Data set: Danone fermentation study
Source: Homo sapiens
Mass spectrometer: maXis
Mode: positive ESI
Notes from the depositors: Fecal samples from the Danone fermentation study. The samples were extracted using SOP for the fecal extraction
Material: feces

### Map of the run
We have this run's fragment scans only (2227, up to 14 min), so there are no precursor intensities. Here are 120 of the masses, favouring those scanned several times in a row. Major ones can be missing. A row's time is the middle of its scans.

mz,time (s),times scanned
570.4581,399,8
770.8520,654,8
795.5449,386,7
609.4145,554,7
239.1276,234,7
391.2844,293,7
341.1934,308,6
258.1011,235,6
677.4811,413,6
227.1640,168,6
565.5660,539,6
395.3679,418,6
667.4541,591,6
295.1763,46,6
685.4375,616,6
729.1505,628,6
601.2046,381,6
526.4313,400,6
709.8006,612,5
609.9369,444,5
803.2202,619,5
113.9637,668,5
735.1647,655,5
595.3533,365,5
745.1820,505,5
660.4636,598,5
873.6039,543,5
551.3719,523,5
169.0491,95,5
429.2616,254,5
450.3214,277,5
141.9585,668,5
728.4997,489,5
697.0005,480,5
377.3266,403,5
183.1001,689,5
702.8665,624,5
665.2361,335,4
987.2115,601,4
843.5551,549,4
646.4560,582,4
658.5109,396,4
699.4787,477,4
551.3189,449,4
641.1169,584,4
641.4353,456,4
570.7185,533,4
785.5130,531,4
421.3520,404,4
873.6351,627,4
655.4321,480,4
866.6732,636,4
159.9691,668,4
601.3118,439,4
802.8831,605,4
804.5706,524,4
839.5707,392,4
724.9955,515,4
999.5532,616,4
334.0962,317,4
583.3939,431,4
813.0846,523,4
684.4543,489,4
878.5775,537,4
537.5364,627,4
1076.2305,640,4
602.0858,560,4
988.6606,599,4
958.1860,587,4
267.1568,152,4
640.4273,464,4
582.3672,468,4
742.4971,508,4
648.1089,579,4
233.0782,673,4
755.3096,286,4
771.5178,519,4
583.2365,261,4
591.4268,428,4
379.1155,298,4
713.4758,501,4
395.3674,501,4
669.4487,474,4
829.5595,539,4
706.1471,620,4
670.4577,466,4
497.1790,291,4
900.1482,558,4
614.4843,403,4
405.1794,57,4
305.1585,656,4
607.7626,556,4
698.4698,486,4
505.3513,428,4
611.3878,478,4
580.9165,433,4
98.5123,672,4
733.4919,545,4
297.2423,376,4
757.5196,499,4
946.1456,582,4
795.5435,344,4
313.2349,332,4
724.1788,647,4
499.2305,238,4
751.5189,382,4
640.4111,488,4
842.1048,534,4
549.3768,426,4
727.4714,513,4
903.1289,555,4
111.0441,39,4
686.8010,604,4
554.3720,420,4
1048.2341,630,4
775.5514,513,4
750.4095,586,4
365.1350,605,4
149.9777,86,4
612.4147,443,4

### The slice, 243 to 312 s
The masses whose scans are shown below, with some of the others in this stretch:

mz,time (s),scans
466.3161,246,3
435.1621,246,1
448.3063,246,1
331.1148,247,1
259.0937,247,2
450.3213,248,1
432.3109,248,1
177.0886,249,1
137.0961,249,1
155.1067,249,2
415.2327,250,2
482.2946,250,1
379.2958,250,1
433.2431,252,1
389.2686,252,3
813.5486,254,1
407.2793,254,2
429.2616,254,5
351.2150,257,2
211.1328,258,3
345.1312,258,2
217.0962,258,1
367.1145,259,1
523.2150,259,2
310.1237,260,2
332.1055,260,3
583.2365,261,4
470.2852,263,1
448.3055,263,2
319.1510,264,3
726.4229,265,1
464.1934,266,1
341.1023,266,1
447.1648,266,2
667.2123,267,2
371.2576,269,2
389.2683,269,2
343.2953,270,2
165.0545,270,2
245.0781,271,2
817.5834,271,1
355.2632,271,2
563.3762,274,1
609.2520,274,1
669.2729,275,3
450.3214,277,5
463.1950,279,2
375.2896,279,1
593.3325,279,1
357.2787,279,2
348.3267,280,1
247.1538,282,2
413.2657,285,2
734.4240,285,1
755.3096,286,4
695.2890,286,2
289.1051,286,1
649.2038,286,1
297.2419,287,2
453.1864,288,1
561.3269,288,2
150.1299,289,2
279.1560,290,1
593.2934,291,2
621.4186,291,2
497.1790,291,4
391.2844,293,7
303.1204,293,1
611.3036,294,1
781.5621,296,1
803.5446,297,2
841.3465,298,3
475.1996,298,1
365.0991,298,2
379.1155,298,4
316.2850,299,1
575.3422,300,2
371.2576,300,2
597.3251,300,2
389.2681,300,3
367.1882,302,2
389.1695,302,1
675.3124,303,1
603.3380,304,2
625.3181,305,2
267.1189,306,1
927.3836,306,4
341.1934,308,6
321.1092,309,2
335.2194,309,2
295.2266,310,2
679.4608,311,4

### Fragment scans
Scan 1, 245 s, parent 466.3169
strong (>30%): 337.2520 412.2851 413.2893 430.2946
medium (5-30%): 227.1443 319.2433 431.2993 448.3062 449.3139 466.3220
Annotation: [M+H]+ of glycocholic acid (C26H43NO6); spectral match. CC(CCC(=O)NCC(=O)O)C1CCC2C3C(O)CC4CC(O)CCC4(C)C3CC(O)C12C. (Steroids and steroid derivatives)

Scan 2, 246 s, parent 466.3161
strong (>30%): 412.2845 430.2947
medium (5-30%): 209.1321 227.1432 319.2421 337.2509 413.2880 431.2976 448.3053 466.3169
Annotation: [M+H]+ of glycocholic acid (C26H43NO6); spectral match. CC(CCC(=O)NCC(=O)O)C1CCC2C3C(O)CC4CC(O)CCC4(C)C3CC(O)C12C

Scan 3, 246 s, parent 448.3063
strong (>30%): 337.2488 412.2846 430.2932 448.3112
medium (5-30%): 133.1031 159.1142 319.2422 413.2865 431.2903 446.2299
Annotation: Appears at about the same time as scan 1, and the two masses fit one molecule, C26H43NO6, as [M+H]+ there and [M+H-H2O]+ here. So this ion is probably C26H42NO5+.
Structure candidates, most likely first:
  7-oxo-glycolithocholate, CC(CCC(=O)NCC(=O)O)C1CCC2C3C(=O)CC4CC(O)CCC4(C)C3CCC12C as [M+H]+ 21%
  CC(CCC(=O)NCC(=O)O)C1CCC2C3CC(O)C4CC(O)CCC4(C)C3CC(O)C12C as [M+H-H2O]+ 4%
  something else 75%

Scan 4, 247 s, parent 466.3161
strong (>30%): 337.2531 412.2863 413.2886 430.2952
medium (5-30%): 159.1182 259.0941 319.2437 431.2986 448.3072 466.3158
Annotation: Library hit: glycocholic acid; C26H43NO6; [M+H]+; CC(CCC(=O)NCC(=O)O)C1CCC2C3C(O)CC4CC(O)CCC4(C)C3CC(O)C12C. (Lipids and lipid-like molecules > Steroids and steroid derivatives)

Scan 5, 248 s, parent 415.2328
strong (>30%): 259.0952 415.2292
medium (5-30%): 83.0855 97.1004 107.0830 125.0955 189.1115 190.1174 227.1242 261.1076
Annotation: Low-mass fragments fit 97.1004 C7H13+, 83.0855 C6H11+.

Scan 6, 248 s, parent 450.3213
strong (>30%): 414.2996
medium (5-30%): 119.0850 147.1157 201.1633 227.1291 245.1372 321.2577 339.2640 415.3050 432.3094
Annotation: [M+H]+ of C26H43NO5. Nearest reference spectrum Glycoursodeoxycholic acid, CC(CCC(=O)NCC(=O)O)C1CCC2C3C(O)CC4CC(O)CCC4(C)C3CCC12C; the fit is partial, so an isomer is as likely. Alternative with the same formula: glycodeoxycholic acid (CC(CCC(=O)NCC(=O)O)C1CCC2C3CCC4CC(O)CCC4(C)C3CC(O)C12C).

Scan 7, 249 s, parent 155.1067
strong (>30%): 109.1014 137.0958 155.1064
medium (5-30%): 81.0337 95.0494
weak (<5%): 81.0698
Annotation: Likely formula C9H14O2 ([M+H]+, ion C9H15O2+). (p = 0.98).
Structure candidates for C9H14O2 [M+H]+, most likely first:
  2-nonen-4-olide, CCCCCC1C=CC(=O)O1 43%
  2-butan-2-yl-2,3-dihydropyran-6-one, CCC(C)C1CC=CC(=O)O1 5%
  2-butyl-3-methyl-2H-furan-5-one, CCCCC1OC(=O)C=C1C 3%
  something else 49%

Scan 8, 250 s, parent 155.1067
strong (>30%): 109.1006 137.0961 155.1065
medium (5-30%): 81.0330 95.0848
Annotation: Likely formula C9H14O2 ([M+H]+, ion C9H15O2+). (p = 0.98).
Structure candidates for C9H14O2 [M+H]+, most likely first:
  2-nonen-4-olide, CCCCCC1C=CC(=O)O1 43%
  2-butan-2-yl-2,3-dihydropyran-6-one, CCC(C)C1CC=CC(=O)O1 5%
  2-butyl-3-methyl-2H-furan-5-one, CCCCC1OC(=O)C=C1C 3%
  something else 49%

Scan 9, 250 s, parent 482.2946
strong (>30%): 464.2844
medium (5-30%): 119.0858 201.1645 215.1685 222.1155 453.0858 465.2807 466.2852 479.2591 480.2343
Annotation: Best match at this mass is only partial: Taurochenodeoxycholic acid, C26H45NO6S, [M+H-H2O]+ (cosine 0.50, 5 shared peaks). Neutral losses: H2O to 464.2844. Low-mass fragments fit 119.0858 C9H11+.

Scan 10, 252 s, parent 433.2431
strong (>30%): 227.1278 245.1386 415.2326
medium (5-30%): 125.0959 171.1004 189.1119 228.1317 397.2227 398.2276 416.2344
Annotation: Best ion formula, uncertain: C21H37O9+.

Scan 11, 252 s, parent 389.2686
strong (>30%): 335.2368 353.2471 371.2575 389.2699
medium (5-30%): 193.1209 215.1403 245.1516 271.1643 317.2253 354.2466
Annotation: Ion formula C24H37O4+; adduct and structure open. (p = 0.98). Likely class: Steroids and steroid derivatives. A better scan would help confirm this.
Structure candidates, most likely first:
  3,12-Diketocholanic acid, CC(CCC(=O)O)C1CCC2C3CCC4CC(=O)CCC4(C)C3CC(=O)C12C as [M+H]+ 22%
  7-Ketodeoxycholic acid, CC(CCC(=O)O)C1CCC2C3C(=O)CC4CC(O)CCC4(C)C3CC(O)C12C as [M+H-H2O]+ 8%
  9(11),(5beta)-Cholenic acid-3alpha-ol-12-one, CC(CCC(=O)O)C1CCC2C3CCC4CC(O)CCC4(C)C3=CC(=O)C12C as [M+H]+ 8%
  something else 62%

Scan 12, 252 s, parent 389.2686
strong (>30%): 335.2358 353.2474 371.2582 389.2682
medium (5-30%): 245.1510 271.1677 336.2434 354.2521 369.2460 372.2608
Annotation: Ion formula C24H37O4+; adduct and structure open. (p = 0.98). Likely class: Steroids and steroid derivatives. A better scan would help confirm this.
Structure candidates, most likely first:
  3,12-Diketocholanic acid, CC(CCC(=O)O)C1CCC2C3CCC4CC(=O)CCC4(C)C3CC(=O)C12C as [M+H]+ 22%
  7-Ketodeoxycholic acid, CC(CCC(=O)O)C1CCC2C3C(=O)CC4CC(O)CCC4(C)C3CC(O)C12C as [M+H-H2O]+ 8%
  9(11),(5beta)-Cholenic acid-3alpha-ol-12-one, CC(CCC(=O)O)C1CCC2C3CCC4CC(O)CCC4(C)C3=CC(=O)C12C as [M+H]+ 8%
  something else 62%

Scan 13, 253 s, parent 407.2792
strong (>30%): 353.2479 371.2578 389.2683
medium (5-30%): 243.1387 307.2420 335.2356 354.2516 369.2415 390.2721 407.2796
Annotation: [M+H]+ of C24H38O5. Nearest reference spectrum 3-alpha-7-beta-12-keto, CC(CCC(=O)O)C1CCC2C3C(O)CC4CC(O)CCC4(C)C3CC(=O)C12C; the fit is partial, so an isomer is as likely. Ambiguous: 7-Ketodeoxycholic acid (CC(CCC(=O)O)C1CCC2C3C(=O)CC4CC(O)CCC4(C)C3CC(O)C12C) fits too.

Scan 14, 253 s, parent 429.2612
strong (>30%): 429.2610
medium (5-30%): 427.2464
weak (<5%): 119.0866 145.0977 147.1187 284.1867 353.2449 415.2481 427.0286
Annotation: Elutes with scan 13, and together they fit one molecule, C24H38O5, as [M+H]+ there and [M+Na]+ here. The ion is then C24H38NaO5+.

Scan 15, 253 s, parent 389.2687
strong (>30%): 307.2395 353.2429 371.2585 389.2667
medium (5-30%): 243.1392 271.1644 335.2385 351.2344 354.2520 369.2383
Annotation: Comes out with scan 13, and together they fit one molecule, C24H38O5, as [M+H]+ there and [M+H-H2O]+ here. So this ion is probably C24H37O4+.

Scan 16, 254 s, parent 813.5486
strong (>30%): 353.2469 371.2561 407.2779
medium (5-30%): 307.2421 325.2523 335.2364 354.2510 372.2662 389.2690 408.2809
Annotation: Appears at about the same time as scan 13, and together they fit one molecule, C24H38O5, as [M+H]+ there and [2M+H]+ here. That would make the ion C48H77O10+.

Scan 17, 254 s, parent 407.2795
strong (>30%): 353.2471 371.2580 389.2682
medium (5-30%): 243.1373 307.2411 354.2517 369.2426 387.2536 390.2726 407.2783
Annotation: C24H38O5, [M+H]+: 3-alpha-7-beta-12-keto or an isomer (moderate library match). CC(CCC(=O)O)C1CCC2C3C(O)CC4CC(O)CCC4(C)C3CC(=O)C12C Alternative with the same formula: 7-Ketodeoxycholic acid (CC(CCC(=O)O)C1CCC2C3C(=O)CC4CC(O)CCC4(C)C3CC(O)C12C).

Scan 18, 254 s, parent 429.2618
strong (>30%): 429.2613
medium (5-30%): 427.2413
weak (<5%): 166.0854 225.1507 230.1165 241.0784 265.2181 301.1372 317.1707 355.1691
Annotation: Elutes with scan 13, and the two masses fit one molecule, C24H38O5, as [M+H]+ there and [M+Na]+ here. That would make the ion C24H38NaO5+.

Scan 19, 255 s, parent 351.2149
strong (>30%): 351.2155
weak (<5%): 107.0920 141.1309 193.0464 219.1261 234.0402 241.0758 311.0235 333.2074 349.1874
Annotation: Best ion formula, uncertain: C20H31O5+. A better scan would help confirm this.

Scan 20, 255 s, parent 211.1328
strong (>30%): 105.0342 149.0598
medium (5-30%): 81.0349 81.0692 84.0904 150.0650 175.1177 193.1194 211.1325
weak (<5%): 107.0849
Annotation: Ion formula C12H19O3+; adduct and structure open. A better scan would help confirm this. (p = 0.96)

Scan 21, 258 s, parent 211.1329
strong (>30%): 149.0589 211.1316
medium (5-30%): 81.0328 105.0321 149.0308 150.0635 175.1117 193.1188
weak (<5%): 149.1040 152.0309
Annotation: Likely formula C12H18O3 ([M+H]+, ion C12H19O3+). A better scan would help confirm this. (p = 0.79)

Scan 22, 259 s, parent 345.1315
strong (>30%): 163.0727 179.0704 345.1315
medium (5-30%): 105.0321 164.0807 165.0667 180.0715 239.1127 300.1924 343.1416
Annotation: Ion formula C19H21O6+; adduct and structure open. A better scan would help confirm this. Much of the strong signal is not assigned to this ion.

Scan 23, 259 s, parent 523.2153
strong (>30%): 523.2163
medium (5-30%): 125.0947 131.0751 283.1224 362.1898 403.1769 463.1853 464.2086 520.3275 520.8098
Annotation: Best ion formula, uncertain: C24H36NaO11+. A better scan would help confirm this.

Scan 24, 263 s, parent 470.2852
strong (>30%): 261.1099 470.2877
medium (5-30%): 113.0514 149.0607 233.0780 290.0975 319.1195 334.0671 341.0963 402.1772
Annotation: Ion formula C26H41NNaO5+; adduct and structure open. This ion alone may not settle the call. (p = 0.92)

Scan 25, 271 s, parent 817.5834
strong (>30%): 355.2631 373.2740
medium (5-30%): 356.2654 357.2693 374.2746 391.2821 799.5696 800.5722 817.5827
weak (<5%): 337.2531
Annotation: Ion formula C48H81O10+; adduct and structure open. (p = 1.00) Likely class: Steroids and steroid derivatives.

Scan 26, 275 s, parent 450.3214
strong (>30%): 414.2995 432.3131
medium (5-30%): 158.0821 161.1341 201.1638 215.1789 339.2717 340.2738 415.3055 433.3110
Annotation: Level 2: Glycoursodeoxycholic acid | C26H43NO5 | [M+H]+ | CC(CCC(=O)NCC(=O)O)C1CCC2C3C(O)CC4CC(O)CCC4(C)C3CCC12C. Belongs to Lipids and lipid-like molecules / Steroids and steroid derivatives.

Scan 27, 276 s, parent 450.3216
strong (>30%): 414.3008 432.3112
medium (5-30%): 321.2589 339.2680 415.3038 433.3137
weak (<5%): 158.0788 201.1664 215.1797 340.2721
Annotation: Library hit: Glycoursodeoxycholic acid; C26H43NO5; [M+H]+; CC(CCC(=O)NCC(=O)O)C1CCC2C3C(O)CC4CC(O)CCC4(C)C3CCC12C. Ambiguous: Glycohyodeoxycholic acid (CC(CCC(=O)NCC(=O)O)C1CCC2C3CC(O)C4CC(O)CCC4(C)C3CCC12C) fits too. Belongs to Lipids and lipid-like molecules / Steroids and steroid derivatives.

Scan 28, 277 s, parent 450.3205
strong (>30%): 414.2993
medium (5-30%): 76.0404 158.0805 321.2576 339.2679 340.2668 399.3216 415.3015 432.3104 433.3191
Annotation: Formula C26H43NO5, ion [M+H]+. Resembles Glycoursodeoxycholic acid (CC(CCC(=O)NCC(=O)O)C1CCC2C3C(O)CC4CC(O)CCC4(C)C3CCC12C) but not peak for peak; possibly an isomer. Alternative with the same formula: Glycohyodeoxycholic acid (CC(CCC(=O)NCC(=O)O)C1CCC2C3CC(O)C4CC(O)CCC4(C)C3CCC12C).

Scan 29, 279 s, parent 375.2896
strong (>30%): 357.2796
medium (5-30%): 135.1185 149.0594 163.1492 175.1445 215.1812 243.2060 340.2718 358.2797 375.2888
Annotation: Ion formula C24H39O3+; adduct and structure open. (p = 1.00)

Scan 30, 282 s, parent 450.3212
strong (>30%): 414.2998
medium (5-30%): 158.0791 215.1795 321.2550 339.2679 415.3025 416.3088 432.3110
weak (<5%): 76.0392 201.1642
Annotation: Putatively Glycoursodeoxycholic acid (C26H43NO5, [M+H]+): CC(CCC(=O)NCC(=O)O)C1CCC2C3C(O)CC4CC(O)CCC4(C)C3CCC12C Alternative with the same formula: glycodeoxycholic acid (CC(CCC(=O)NCC(=O)O)C1CCC2C3CCC4CC(O)CCC4(C)C3CC(O)C12C). Belongs to Lipids and lipid-like molecules / Steroids and steroid derivatives.

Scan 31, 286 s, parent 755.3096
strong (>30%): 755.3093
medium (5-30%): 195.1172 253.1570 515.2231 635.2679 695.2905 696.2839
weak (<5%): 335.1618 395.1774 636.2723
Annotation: Ion formula C34H52NaO17+; adduct and structure open. (p = 0.94)

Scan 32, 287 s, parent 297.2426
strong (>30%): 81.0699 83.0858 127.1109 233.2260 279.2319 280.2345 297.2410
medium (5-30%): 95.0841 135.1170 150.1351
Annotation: Ion formula C18H33O3+; adduct and structure open. (p = 0.98)

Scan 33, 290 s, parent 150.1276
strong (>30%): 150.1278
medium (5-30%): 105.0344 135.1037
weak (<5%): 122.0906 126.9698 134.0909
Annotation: Ion formula C10H16N+; adduct and structure open. (p = 0.98)

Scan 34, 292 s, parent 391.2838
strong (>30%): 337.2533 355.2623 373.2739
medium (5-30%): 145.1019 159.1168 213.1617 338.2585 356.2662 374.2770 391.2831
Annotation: C24H38O4, [M+H]+: 3a,7k-chenodeoxy-cholic-acid or an isomer (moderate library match). CC(CCC(=O)O)C1CCC2C3C(=O)CC4CC(O)CCC4(C)C3CCC12C

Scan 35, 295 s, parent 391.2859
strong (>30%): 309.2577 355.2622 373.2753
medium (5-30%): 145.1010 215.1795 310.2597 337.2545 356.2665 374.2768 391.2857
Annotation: Formula C24H38O4, ion [M+H]+. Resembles 12-Ketolithocholic acid (CC(CCC(=O)O)C1CCC2C3CCC4CC(O)CCC4(C)C3CC(=O)C12C) but not peak for peak; possibly an isomer. Class: Lipids and lipid-like molecules > Steroids and steroid derivatives.

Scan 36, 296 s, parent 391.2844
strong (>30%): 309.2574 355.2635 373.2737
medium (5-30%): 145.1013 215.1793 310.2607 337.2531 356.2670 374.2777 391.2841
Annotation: C24H38O4, seen as [M+H]+. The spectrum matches 12-Ketolithocholic acid, CC(CCC(=O)O)C1CCC2C3CCC4CC(O)CCC4(C)C3CC(=O)C12C (MSI level 2). Belongs to Lipids and lipid-like molecules > Steroids and steroid derivatives.

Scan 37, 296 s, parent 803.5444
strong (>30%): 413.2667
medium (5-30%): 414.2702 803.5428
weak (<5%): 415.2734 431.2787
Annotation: Appears at about the same time as scan 36, and together they fit one molecule, C24H38O4, as [M+H]+ there and [2M+Na]+ here. So this ion is probably C48H76NaO8+.

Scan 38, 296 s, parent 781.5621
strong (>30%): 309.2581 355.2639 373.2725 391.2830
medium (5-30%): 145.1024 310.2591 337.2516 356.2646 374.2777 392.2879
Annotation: Appears at about the same time as scan 36, and together they fit one molecule, C24H38O4, as [M+H]+ there and [2M+H]+ here. That would make the ion C48H77O8+.

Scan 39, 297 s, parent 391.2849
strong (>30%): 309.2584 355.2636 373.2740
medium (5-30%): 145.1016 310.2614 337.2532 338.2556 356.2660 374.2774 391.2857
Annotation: Level 2: 12-Ketolithocholic acid | C24H38O4 | [M+H]+ | CC(CCC(=O)O)C1CCC2C3CCC4CC(O)CCC4(C)C3CC(=O)C12C

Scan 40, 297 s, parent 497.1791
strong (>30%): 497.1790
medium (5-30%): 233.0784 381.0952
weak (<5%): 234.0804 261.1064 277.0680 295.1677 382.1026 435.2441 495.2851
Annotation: Likely formula C25H30O9 ([M+Na]+, ion C25H30NaO9+). (p = 0.92) Likely class: Benzene and substituted derivatives.

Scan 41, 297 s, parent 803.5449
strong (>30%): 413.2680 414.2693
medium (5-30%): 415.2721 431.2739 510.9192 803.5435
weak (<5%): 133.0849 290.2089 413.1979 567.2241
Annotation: Elutes with scan 36, and together they fit one molecule, C24H38O4, as [M+H]+ there and [2M+Na]+ here. The ion is then C48H76NaO8+.

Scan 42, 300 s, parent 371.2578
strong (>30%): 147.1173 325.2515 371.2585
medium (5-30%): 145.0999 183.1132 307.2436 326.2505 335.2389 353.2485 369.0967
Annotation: Ion formula C24H35O3+; adduct and structure open. (p = 1.00)

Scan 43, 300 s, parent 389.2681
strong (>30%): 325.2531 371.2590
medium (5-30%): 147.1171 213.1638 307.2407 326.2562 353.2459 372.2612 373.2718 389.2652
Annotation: [M+H]+ of C24H36O4; a weak lead is 3,12-Diketocholanic acid, CC(CCC(=O)O)C1CCC2C3CCC4CC(=O)CCC4(C)C3CC(=O)C12C or something close to it. (p = 0.51). Likely class: Steroids and steroid derivatives.
Structure candidates for C24H36O4 [M+H]+, most likely first:
  3,12-Diketocholanic acid, CC(CCC(=O)O)C1CCC2C3CCC4CC(=O)CCC4(C)C3CC(=O)C12C 32%
  7,12-Dioxo-5beta-cholan-24-oic acid, CC(CCC(=O)O)C1CCC2C3C(=O)CC4CCCCC4(C)C3CC(=O)C12C 5%
  something else 63%

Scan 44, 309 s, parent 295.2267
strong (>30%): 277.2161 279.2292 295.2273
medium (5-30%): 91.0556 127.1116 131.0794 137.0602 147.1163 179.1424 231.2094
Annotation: Ion formula C18H31O3+; adduct and structure open. (p = 1.00)

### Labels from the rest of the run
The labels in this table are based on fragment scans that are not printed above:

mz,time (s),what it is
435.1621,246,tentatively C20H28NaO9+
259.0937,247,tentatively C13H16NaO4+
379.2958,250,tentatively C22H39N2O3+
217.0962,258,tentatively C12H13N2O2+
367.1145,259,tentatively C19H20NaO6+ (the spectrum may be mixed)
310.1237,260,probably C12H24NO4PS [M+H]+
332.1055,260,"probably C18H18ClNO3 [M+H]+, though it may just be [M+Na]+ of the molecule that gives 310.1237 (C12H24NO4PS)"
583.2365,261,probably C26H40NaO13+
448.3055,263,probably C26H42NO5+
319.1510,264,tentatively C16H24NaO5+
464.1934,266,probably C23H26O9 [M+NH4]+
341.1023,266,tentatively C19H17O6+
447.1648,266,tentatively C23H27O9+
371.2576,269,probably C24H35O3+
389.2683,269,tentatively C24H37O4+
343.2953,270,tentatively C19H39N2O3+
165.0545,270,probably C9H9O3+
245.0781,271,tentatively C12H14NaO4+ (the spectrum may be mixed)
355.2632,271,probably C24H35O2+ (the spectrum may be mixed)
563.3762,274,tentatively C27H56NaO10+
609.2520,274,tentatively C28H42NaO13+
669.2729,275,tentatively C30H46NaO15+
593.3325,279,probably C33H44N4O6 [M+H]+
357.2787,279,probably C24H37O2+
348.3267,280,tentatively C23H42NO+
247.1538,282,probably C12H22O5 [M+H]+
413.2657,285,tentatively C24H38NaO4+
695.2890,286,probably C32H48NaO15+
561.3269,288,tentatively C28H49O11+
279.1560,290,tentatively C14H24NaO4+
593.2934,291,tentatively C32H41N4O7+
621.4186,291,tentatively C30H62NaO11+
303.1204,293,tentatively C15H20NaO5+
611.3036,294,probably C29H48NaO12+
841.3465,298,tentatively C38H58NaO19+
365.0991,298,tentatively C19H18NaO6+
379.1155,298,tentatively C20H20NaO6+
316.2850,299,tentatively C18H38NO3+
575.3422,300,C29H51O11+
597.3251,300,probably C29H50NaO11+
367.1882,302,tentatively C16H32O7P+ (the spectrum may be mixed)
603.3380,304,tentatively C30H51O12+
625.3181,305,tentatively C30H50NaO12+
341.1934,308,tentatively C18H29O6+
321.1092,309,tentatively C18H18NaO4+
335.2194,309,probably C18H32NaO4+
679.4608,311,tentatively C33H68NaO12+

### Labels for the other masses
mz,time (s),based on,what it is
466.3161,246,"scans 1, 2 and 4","putatively glycocholic acid, C26H43NO6 [M+H]+"
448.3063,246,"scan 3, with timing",probably [M+H-H2O]+ of the molecule that gives 466.3161 (putatively glycocholic acid)
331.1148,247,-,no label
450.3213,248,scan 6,"tentatively Glycoursodeoxycholic acid or an isomer, C26H43NO5 [M+H]+"
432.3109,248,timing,probably [M+H-H2O]+ of the molecule that gives 450.3213 (tentatively Glycoursodeoxycholic acid or an isomer)
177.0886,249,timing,probably [M+Na]+ of the molecule that gives 155.1067 (C9H14O2)
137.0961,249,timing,probably [M+H-H2O]+ of the molecule that gives 155.1067 (C9H14O2)
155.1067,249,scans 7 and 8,probably C9H14O2 [M+H]+
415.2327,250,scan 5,no label
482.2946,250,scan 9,no label
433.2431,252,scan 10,tentatively C21H37O9+
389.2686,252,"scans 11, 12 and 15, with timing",probably [M+H-H2O]+ of the molecule that gives 407.2793 (tentatively 3-alpha-7-beta-12-keto or an isomer)
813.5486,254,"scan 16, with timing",probably [2M+H]+ of the molecule that gives 407.2793 (tentatively 3-alpha-7-beta-12-keto or an isomer)
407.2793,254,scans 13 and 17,"tentatively 3-alpha-7-beta-12-keto or an isomer, C24H38O5 [M+H]+"
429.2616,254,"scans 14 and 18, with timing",probably [M+Na]+ of the molecule that gives 407.2793 (tentatively 3-alpha-7-beta-12-keto or an isomer)
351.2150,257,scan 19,tentatively C20H31O5+
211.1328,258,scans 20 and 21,probably C12H18O3 [M+H]+
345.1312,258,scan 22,probably C19H21O6+ (the spectrum may be mixed)
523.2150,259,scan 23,tentatively C24H36NaO11+
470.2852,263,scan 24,probably C26H41NNaO5+
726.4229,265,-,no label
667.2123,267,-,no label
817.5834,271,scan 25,C48H81O10+
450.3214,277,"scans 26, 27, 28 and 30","putatively Glycoursodeoxycholic acid, C26H43NO5 [M+H]+"
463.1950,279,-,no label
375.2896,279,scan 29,C24H39O3+
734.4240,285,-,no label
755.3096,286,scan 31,C34H52NaO17+
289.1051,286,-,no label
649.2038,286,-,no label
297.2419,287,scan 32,C18H33O3+
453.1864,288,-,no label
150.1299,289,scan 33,C10H16N+
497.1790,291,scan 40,probably C25H30O9 [M+Na]+
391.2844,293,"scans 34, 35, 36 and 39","putatively 12-Ketolithocholic acid, C24H38O4 [M+H]+"
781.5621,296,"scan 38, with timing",probably [2M+H]+ of the molecule that gives 391.2844 (putatively 12-Ketolithocholic acid)
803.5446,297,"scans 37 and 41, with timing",probably [2M+Na]+ of the molecule that gives 391.2844 (putatively 12-Ketolithocholic acid)
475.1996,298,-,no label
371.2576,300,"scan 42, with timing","probably [M+H-H2O]+ of the molecule that gives 389.2681 (tentatively 3,12-Diketocholanic acid or an isomer)"
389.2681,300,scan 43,"tentatively 3,12-Diketocholanic acid or an isomer, C24H36O4 [M+H]+"
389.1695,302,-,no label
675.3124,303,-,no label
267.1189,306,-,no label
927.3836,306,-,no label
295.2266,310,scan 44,C18H31O3+

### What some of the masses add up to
- At 246 s, 2 masses probably come from one molecule, putatively glycocholic acid (C26H43NO6): 466.3161 [M+H]+ and 448.3063 [M+H-H2O]+.
- At 248 s, 2 masses probably come from one molecule, tentatively Glycoursodeoxycholic acid or an isomer (C26H43NO5): 450.3213 [M+H]+ and 432.3109 [M+H-H2O]+.
- At 249 s, 3 masses probably come from one molecule, C9H14O2: 155.1067 [M+H]+, 177.0886 [M+Na]+ and 137.0961 [M+H-H2O]+.
- At 254 s, 4 masses probably come from one molecule, tentatively 3-alpha-7-beta-12-keto or an isomer (C24H38O5): 407.2793 [M+H]+, 429.2616 [M+Na]+, 389.2686 [M+H-H2O]+ and 813.5486 [2M+H]+.
- At 293 s, 3 masses probably come from one molecule, putatively 12-Ketolithocholic acid (C24H38O4): 391.2844 [M+H]+, 781.5621 [2M+H]+ and 803.5446 [2M+Na]+.
- At 300 s, 2 masses probably come from one molecule, tentatively 3,12-Diketocholanic acid or an isomer (C24H36O4): 389.2681 [M+H]+ and 371.2576 [M+H-H2O]+.